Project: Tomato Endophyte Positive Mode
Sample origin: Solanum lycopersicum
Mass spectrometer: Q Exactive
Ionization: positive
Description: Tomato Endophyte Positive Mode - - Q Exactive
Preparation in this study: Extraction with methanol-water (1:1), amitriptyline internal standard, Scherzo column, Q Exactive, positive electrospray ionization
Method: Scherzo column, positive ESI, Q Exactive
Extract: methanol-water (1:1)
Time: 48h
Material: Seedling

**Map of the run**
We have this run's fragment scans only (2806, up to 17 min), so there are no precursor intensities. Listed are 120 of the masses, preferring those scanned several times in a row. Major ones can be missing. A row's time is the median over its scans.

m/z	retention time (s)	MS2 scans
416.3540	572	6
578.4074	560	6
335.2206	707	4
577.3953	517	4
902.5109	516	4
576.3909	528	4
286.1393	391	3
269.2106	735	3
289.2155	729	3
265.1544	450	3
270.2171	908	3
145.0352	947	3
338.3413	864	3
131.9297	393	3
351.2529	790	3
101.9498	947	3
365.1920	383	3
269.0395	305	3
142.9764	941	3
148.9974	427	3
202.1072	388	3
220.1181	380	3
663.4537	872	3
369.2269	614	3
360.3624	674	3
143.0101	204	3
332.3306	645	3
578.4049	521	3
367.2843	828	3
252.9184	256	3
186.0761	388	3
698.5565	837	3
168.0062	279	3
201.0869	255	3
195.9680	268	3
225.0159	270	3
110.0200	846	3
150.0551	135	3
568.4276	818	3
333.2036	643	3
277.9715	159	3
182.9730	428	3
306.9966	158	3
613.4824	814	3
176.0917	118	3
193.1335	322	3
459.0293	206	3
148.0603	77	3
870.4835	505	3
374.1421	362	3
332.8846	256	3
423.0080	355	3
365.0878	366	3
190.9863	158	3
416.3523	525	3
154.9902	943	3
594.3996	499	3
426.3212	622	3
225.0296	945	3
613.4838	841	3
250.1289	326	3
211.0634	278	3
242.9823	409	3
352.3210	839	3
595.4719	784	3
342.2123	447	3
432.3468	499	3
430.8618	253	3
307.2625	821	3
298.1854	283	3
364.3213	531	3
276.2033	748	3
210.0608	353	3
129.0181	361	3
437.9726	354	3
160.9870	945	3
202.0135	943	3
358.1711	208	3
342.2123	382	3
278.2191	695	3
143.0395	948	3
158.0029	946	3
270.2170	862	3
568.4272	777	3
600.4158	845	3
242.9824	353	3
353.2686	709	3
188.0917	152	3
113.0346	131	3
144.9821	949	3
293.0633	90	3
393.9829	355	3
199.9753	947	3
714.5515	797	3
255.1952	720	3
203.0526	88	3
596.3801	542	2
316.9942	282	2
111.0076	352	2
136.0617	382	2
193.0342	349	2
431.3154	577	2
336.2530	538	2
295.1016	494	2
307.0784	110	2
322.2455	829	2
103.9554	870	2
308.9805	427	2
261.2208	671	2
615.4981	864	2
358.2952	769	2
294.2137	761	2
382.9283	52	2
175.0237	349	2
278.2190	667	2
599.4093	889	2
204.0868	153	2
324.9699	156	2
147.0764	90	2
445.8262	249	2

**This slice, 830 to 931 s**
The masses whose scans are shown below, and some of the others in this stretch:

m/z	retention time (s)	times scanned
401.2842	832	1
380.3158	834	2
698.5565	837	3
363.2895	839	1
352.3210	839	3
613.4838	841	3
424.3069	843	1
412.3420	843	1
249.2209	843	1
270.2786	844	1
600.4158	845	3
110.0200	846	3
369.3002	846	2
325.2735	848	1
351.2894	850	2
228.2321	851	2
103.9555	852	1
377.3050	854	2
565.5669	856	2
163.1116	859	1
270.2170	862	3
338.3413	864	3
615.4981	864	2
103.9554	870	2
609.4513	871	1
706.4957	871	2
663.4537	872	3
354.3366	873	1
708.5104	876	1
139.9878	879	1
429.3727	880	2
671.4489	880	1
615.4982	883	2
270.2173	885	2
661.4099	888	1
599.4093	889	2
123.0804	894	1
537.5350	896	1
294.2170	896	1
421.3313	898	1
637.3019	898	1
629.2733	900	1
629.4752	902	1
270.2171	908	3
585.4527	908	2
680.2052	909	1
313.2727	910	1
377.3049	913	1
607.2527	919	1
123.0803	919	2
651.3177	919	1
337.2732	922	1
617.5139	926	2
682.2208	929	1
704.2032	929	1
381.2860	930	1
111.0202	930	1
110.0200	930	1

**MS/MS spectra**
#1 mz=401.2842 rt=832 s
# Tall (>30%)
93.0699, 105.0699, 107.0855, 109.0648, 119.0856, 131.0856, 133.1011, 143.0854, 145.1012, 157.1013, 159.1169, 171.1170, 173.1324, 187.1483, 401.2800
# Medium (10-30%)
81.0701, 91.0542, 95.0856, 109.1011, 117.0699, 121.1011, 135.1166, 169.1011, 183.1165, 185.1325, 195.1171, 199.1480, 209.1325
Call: Candidate ion formulas, none certain: C29H37O+ 0.85. Assuming C29H37O+: assigned product ions: 209.1325 C16H17+, 199.1480 C15H19+, 195.1171 C15H15+, 187.1483 C14H19+, 185.1325 C14H17+, 183.1165 C14H15+, 173.1324 C13H17+, 171.1170 C13H15+, 169.1011 C13H13+, 159.1169 C12H15+, 157.1013 C12H13+, 145.1012 C11H13+, 143.0854 C11H11+, 135.1166 C10H15+, 133.1011 C10H13+, 131.0856 C10H11+, 119.0856 C9H11+, 117.0699 C9H9+, 109.1011 C8H13+, 109.0648 C7H9O+, 107.0855 C8H11+, 105.0699 C8H9+, 95.0856 C7H11+, 93.0699 C7H9+, 91.0542 C7H7+, 81.0701 C6H9+.

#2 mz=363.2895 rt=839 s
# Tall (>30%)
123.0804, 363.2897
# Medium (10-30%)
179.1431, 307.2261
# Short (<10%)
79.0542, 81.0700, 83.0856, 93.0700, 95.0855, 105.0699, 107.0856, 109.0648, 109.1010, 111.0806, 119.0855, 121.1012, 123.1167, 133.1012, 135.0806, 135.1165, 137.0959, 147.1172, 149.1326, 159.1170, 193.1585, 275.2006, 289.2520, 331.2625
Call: [M+H]+ of C23H38O3; a weak lead is methyl 11-(3,4-dimethyl-5-pentylfuran-2-yl)undec-10-enoate, CCCCCc1oc(C=CCCCCCCCCC(=O)OC)c(C)c1C or something close to it.
Peak formulas, by exact mass:
  79.0542: C6H7+
  81.0700: C6H9+
  83.0856: C6H11+
  93.0700: C7H9+
  95.0855: C7H11+
  105.0699: C8H9+
  107.0856: C8H11+
  109.0648: C7H9O+
  109.1010: C8H13+
  111.0806: C7H11O+
  119.0855: C9H11+
  123.0804: C8H11O+
  123.1167: C9H15+
  133.1012: C10H13+
  135.0806: C9H11O+
  135.1165: C10H15+
  137.0959: C9H13O+
  147.1172: C11H15+
  149.1326: C11H17+
  159.1170: C12H15+
  179.1431: C12H19O+ (loss of C11H20O2)
  193.1585: C13H21O+ (loss of C10H18O2)
  275.2006: C18H27O2+ (loss of C5H12O)
  289.2520: C20H33O+ (loss of C3H6O2)
  307.2261: C19H31O3+ (loss of C4H8)
  331.2625: C22H35O2+ (loss of CH4O)
  363.2897: C23H39O3+ precursor

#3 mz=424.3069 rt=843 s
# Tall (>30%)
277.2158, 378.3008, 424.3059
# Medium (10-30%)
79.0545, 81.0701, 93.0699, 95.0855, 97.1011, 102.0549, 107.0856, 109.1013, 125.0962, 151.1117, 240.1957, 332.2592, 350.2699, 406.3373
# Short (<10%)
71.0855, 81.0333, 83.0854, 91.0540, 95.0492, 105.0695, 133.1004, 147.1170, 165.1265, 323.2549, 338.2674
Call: Tentative composition C24H42NO5+.
Peak formulas, by exact mass:
  71.0855: C5H11+
  79.0545: C6H7+
  81.0333: C5H5O+
  81.0701: C6H9+
  83.0854: C6H11+
  91.0540: C7H7+
  93.0699: C7H9+
  95.0492: C6H7O+
  95.0855: C7H11+
  97.1011: C7H13+
  102.0549: C4H8NO2+
  105.0695: C8H9+
  107.0856: C8H11+
  109.1013: C8H13+
  125.0962: C8H13O+
  133.1004: C10H13+
  147.1170: C11H15+
  151.1117: C10H15O+
  165.1265: C11H17O+
  240.1957: C14H26NO2+ (loss of C10H16O3)
  277.2158: C18H29O2+ (loss of C6H13NO3)
  332.2592: C21H34NO2+ (loss of C3H8O3)
  350.2699: C21H36NO3+ (loss of C3H6O2)
  378.3008: C23H40NO3+ (loss of CH2O2)
  424.3059: C24H42NO5+ precursor

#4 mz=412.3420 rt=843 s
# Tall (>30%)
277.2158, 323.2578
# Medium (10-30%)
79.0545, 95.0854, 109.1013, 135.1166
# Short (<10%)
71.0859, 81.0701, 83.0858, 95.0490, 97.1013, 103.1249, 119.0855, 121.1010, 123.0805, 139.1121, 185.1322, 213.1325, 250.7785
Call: Candidate ion formulas, none certain: C24H46NO4+ 0.58. If right, neutral C24H45NO4, [M+H]+. Assuming C24H46NO4+: peaks explained: 323.2578 C20H35O3+, 185.1322 C14H17+, 139.1121 C9H15O+, 135.1166 C10H15+, 123.0805 C8H11O+, 119.0855 C9H11+, 109.1013 C8H13+, 97.1013 C7H13+, 95.0854 C7H11+, 95.0490 C6H7O+, 83.0858 C6H11+, 81.0701 C6H9+, 79.0545 C6H7+, 71.0859 C5H11+.

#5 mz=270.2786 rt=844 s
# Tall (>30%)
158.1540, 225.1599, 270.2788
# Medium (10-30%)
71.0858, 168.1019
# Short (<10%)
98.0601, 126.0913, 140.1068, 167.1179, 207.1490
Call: Small ions: 158.1540 C9H20NO+, 71.0858 C5H11+.

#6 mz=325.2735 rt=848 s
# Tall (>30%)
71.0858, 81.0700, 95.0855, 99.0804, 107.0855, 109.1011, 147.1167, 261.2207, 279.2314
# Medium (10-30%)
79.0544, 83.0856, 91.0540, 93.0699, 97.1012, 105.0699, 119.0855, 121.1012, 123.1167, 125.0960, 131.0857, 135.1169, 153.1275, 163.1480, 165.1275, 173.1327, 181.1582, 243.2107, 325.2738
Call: Ion C20H37O3+, likely [M+H]+ of C20H36O3; structure open.
Peak formulas, by exact mass:
  71.0858: C5H11+
  79.0544: C6H7+
  81.0700: C6H9+
  83.0856: C6H11+
  91.0540: C7H7+
  93.0699: C7H9+
  95.0855: C7H11+
  97.1012: C7H13+
  99.0804: C6H11O+
  105.0699: C8H9+
  107.0855: C8H11+
  109.1011: C8H13+
  119.0855: C9H11+
  123.1167: C9H15+
  125.0960: C8H13O+
  131.0857: C10H11+
  135.1169: C10H15+ (loss of C10H22O3)
  147.1167: C11H15+
  153.1275: C10H17O+ (loss of C10H20O2)
  163.1480: C12H19+ (loss of C8H18O3)
  165.1275: C11H17O+ (loss of C9H20O2)
  173.1327: C13H17+
  181.1582: C12H21O+ (loss of C8H16O2)
  243.2107: C18H27+
  261.2207: C18H29O+
  279.2314: C18H31O2+ (loss of C2H6O)
  325.2738: C20H37O3+ precursor

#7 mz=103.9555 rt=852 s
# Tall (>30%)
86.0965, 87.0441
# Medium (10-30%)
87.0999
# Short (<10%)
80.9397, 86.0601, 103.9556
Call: No annotation.

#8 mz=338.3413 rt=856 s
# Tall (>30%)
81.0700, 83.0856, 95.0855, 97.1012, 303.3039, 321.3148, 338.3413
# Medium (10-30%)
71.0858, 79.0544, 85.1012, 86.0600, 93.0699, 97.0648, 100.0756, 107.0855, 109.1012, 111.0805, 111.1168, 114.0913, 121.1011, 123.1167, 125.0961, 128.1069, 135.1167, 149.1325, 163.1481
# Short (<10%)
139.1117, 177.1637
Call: Ion C22H44NO+, likely [M+H]+ of C22H43NO; structure open.
Peak formulas, by exact mass:
  71.0858: C5H11+
  79.0544: C6H7+
  81.0700: C6H9+
  83.0856: C6H11+
  85.1012: C6H13+
  86.0600: C4H8NO+
  93.0699: C7H9+
  95.0855: C7H11+
  97.0648: C6H9O+
  97.1012: C7H13+
  100.0756: C5H10NO+
  107.0855: C8H11+
  109.1012: C8H13+
  111.0805: C7H11O+
  111.1168: C8H15+
  114.0913: C6H12NO+
  123.1167: C9H15+
  125.0961: C8H13O+
  128.1069: C7H14NO+
  135.1167: C10H15+
  139.1117: C9H15O+ (loss of C13H29N)
  149.1325: C11H17+
  163.1481: C12H19+
  177.1637: C13H21+
  303.3039: C22H39+ (loss of H2O + NH3)
  321.3148: C22H41O+ (loss of NH3)
  338.3413: C22H44NO+ precursor

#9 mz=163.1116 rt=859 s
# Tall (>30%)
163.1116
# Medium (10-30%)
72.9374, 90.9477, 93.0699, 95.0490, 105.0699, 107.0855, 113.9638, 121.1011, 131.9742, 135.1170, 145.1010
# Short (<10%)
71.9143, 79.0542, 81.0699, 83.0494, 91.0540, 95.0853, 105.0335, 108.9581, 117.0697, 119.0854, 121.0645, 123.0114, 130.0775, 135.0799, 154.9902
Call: Composition C11H15O+; not identified further.
Peak formulas, by exact mass:
  79.0542: C6H7+ (loss of C5H8O)
  81.0699: C6H9+ (loss of C5H6O)
  83.0494: C5H7O+ (loss of C6H8)
  91.0540: C7H7+ (loss of C4H8O)
  93.0699: C7H9+ (loss of C4H6O)
  95.0490: C6H7O+ (loss of C5H8)
  95.0853: C7H11+ (loss of C4H4O)
  105.0335: C7H5O+ (loss of C4H10)
  105.0699: C8H9+ (loss of C3H6O)
  107.0855: C8H11+ (loss of C3H4O)
  117.0697: C9H9+ (loss of C2H6O)
  119.0854: C9H11+ (loss of C2H4O)
  121.0645: C8H9O+ (loss of C3H6)
  130.0775: C10H10+•
  135.0799: C9H11O+ (loss of C2H4)
  135.1170: C10H15+ (loss of CO)
  145.1010: C11H13+ (loss of H2O)
  163.1116: C11H15O+ precursor
Ranked candidates for C11H16O2 [M+H-H2O]+:
  Dihydroactinidiolide, CC1(C)CCCC2(C)OC(=O)C=C12 23%
  none of these 77%

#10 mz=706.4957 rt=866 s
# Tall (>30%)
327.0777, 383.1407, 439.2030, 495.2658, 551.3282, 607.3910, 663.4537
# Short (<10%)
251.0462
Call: Candidate ion formulas, none certain: C44H69NO4P+ 0.10.

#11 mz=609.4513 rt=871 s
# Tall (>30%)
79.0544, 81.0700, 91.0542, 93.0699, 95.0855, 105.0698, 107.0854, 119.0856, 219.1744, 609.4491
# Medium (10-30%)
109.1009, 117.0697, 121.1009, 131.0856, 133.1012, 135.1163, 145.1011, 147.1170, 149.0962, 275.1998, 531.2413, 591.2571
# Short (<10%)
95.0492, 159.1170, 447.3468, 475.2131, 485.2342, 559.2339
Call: Tentative composition C39H61O5+.
Peak formulas, by exact mass:
  79.0544: C6H7+
  81.0700: C6H9+
  91.0542: C7H7+
  93.0699: C7H9+
  95.0492: C6H7O+
  95.0855: C7H11+
  105.0698: C8H9+
  107.0854: C8H11+
  109.1009: C8H13+
  117.0697: C9H9+
  119.0856: C9H11+
  131.0856: C10H11+
  133.1012: C10H13+
  135.1163: C10H15+
  145.1011: C11H13+
  147.1170: C11H15+
  149.0962: C10H13O+
  159.1170: C12H15+
  219.1744: C15H23O+
  275.1998: C18H27O2+
  447.3468: C28H47O4+ (loss of C11H14O)
  609.4491: C39H61O5+ precursor

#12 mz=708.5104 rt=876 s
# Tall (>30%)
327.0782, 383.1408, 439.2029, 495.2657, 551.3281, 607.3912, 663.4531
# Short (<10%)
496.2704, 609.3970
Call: Losses from the precursor: C2H7N to 663.4531. Candidate ion formulas, none certain: C37H76NO7P2+ 0.24.

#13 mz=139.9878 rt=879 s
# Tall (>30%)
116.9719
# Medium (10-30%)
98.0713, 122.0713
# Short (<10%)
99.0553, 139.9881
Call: Likely inorganic or metal-containing ion. This scan alone may not settle the call.

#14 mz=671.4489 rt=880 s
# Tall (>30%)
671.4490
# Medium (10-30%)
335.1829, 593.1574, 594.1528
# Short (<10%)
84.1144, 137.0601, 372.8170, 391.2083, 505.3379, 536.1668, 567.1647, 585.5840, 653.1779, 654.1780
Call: Tentative composition C38H64NaO8+.

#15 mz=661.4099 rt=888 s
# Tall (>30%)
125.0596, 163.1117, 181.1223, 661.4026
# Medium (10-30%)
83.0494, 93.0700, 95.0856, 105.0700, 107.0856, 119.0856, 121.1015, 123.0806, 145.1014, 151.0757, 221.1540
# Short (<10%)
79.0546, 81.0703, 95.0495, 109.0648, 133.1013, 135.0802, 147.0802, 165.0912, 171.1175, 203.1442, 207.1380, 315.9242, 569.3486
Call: Candidate ion formulas, none certain: C41H57O7+ 0.71. If right, neutral C41H56O7, [M+H]+. Assuming C41H57O7+: peaks explained: 569.3486 C34H49O7+, 221.1540 C14H21O2+, 207.1380 C13H19O2+, 181.1223 C11H17O2+, 171.1175 C13H15+, 165.0912 C10H13O2+, 163.1117 C11H15O+, 151.0757 C9H11O2+, 147.0802 C10H11O+, 145.1014 C11H13+, 135.0802 C9H11O+, 133.1013 C10H13+, 125.0596 C7H9O2+, 123.0806 C8H11O+, 119.0856 C9H11+, 109.0648 C7H9O+, 107.0856 C8H11+, 105.0700 C8H9+, 95.0856 C7H11+, 95.0495 C6H7O+, 93.0700 C7H9+, 83.0494 C5H7O+, 81.0703 C6H9+, 79.0546 C6H7+.

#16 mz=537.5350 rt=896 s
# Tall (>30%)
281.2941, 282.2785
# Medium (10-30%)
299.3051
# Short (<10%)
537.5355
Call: [M+H]+ of C34H68N2O2; probably N-[2-(hexadecanoylamino)ethyl]hexadecanamide, CCCCCCCCCCCCCCCC(=O)NCCNC(=O)CCCCCCCCCCCCCCC or a near isomer.
Peak formulas, by exact mass:
  281.2941: C18H37N2+
  282.2785: C18H36NO+
  299.3051: C18H39N2O+
  537.5355: C34H69N2O2+ precursor

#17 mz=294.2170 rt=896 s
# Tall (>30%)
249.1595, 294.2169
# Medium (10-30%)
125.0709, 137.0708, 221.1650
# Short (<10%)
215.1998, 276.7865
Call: Losses from the precursor: C2H7N to 249.1595. Candidate ion formulas, none certain: C16H28N3O2+ 0.77. Assuming C16H28N3O2+: peaks explained: 249.1595 C14H21N2O2+, 221.1650 C13H21N2O+, 137.0708 C7H9N2O+, 125.0709 C6H9N2O+.

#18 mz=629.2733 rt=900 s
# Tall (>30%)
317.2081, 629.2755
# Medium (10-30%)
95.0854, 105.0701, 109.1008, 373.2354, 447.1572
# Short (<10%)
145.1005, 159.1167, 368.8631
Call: Tentative composition C36H38N4NaO5+. This ion alone may not settle the call.

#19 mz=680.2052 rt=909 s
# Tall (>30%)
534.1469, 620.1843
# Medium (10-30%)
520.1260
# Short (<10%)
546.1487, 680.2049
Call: Losses from the precursor: C2H4O2 to 620.1843, C6H10O4 to 534.1469.

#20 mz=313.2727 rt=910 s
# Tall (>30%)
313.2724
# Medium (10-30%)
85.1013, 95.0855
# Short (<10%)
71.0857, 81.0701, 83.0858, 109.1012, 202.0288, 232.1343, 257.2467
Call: Likely the lipid MG 16:0 (C19H38O4, [M+H-H2O]+).
Peak formulas, by exact mass:
  71.0857: C5H11+
  81.0701: C6H9+
  83.0858: C6H11+
  85.1013: C6H13+
  95.0855: C7H11+
  109.1012: C8H13+
  257.2467: C16H33O2+ (loss of C3H4O)
  313.2724: C19H37O3+ precursor

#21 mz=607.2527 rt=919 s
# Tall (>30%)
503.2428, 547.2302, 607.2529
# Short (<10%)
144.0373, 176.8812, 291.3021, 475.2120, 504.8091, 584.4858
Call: Losses from the precursor: C2H4O2 to 547.2302, C5H8O4 to 475.2120.

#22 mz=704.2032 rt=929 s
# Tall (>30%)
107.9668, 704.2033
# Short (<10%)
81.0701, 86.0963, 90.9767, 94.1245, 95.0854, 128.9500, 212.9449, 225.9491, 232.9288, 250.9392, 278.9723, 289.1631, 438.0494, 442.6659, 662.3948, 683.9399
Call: Small ions: 95.0854 C7H11+, 86.0963 C5H12N+, 81.0701 C6H9+.

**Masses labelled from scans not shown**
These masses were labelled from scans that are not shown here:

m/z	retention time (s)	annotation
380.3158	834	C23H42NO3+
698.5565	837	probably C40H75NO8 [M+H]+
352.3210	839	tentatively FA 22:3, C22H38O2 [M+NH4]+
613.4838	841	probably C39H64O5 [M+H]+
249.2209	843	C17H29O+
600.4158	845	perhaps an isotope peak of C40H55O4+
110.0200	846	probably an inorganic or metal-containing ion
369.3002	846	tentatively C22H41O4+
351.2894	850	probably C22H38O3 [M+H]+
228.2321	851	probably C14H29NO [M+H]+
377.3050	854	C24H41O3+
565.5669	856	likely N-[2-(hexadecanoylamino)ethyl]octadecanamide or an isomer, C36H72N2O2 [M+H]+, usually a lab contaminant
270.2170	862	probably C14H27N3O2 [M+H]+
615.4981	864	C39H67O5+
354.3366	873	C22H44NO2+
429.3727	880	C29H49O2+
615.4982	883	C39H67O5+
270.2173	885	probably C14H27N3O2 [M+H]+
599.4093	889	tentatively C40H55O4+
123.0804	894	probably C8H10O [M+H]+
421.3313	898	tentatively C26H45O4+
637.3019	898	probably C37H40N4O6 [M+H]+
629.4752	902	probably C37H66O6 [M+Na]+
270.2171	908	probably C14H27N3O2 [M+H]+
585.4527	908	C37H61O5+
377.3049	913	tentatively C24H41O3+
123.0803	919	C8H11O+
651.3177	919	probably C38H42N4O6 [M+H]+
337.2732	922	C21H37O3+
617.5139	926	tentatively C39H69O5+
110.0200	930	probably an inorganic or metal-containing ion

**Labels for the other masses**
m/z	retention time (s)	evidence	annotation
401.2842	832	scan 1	no label
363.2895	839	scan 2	tentatively methyl 11-(3,4-dimethyl-5-pentylfuran-2-yl)undec-10-enoate or an isomer, C23H38O3 [M+H]+
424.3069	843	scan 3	tentatively C24H42NO5+
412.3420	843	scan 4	no label
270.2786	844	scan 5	no label
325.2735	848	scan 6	probably C20H36O3 [M+H]+
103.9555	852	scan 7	no label
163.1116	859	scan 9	C11H15O+
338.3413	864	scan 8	probably C22H43NO [M+H]+
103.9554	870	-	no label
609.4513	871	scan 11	tentatively C39H61O5+
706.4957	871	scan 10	no label
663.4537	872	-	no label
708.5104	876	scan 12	no label
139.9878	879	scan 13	probably an inorganic or metal-containing ion
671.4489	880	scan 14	tentatively C38H64NaO8+
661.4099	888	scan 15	no label
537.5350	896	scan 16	likely N-[2-(hexadecanoylamino)ethyl]hexadecanamide or an isomer, C34H68N2O2 [M+H]+, usually a lab contaminant
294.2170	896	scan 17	no label
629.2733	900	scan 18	tentatively C36H38N4NaO5+
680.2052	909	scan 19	no label
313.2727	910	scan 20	likely MG 16:0, C19H38O4 [M+H-H2O]+
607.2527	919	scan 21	no label
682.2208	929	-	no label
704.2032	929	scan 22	no label
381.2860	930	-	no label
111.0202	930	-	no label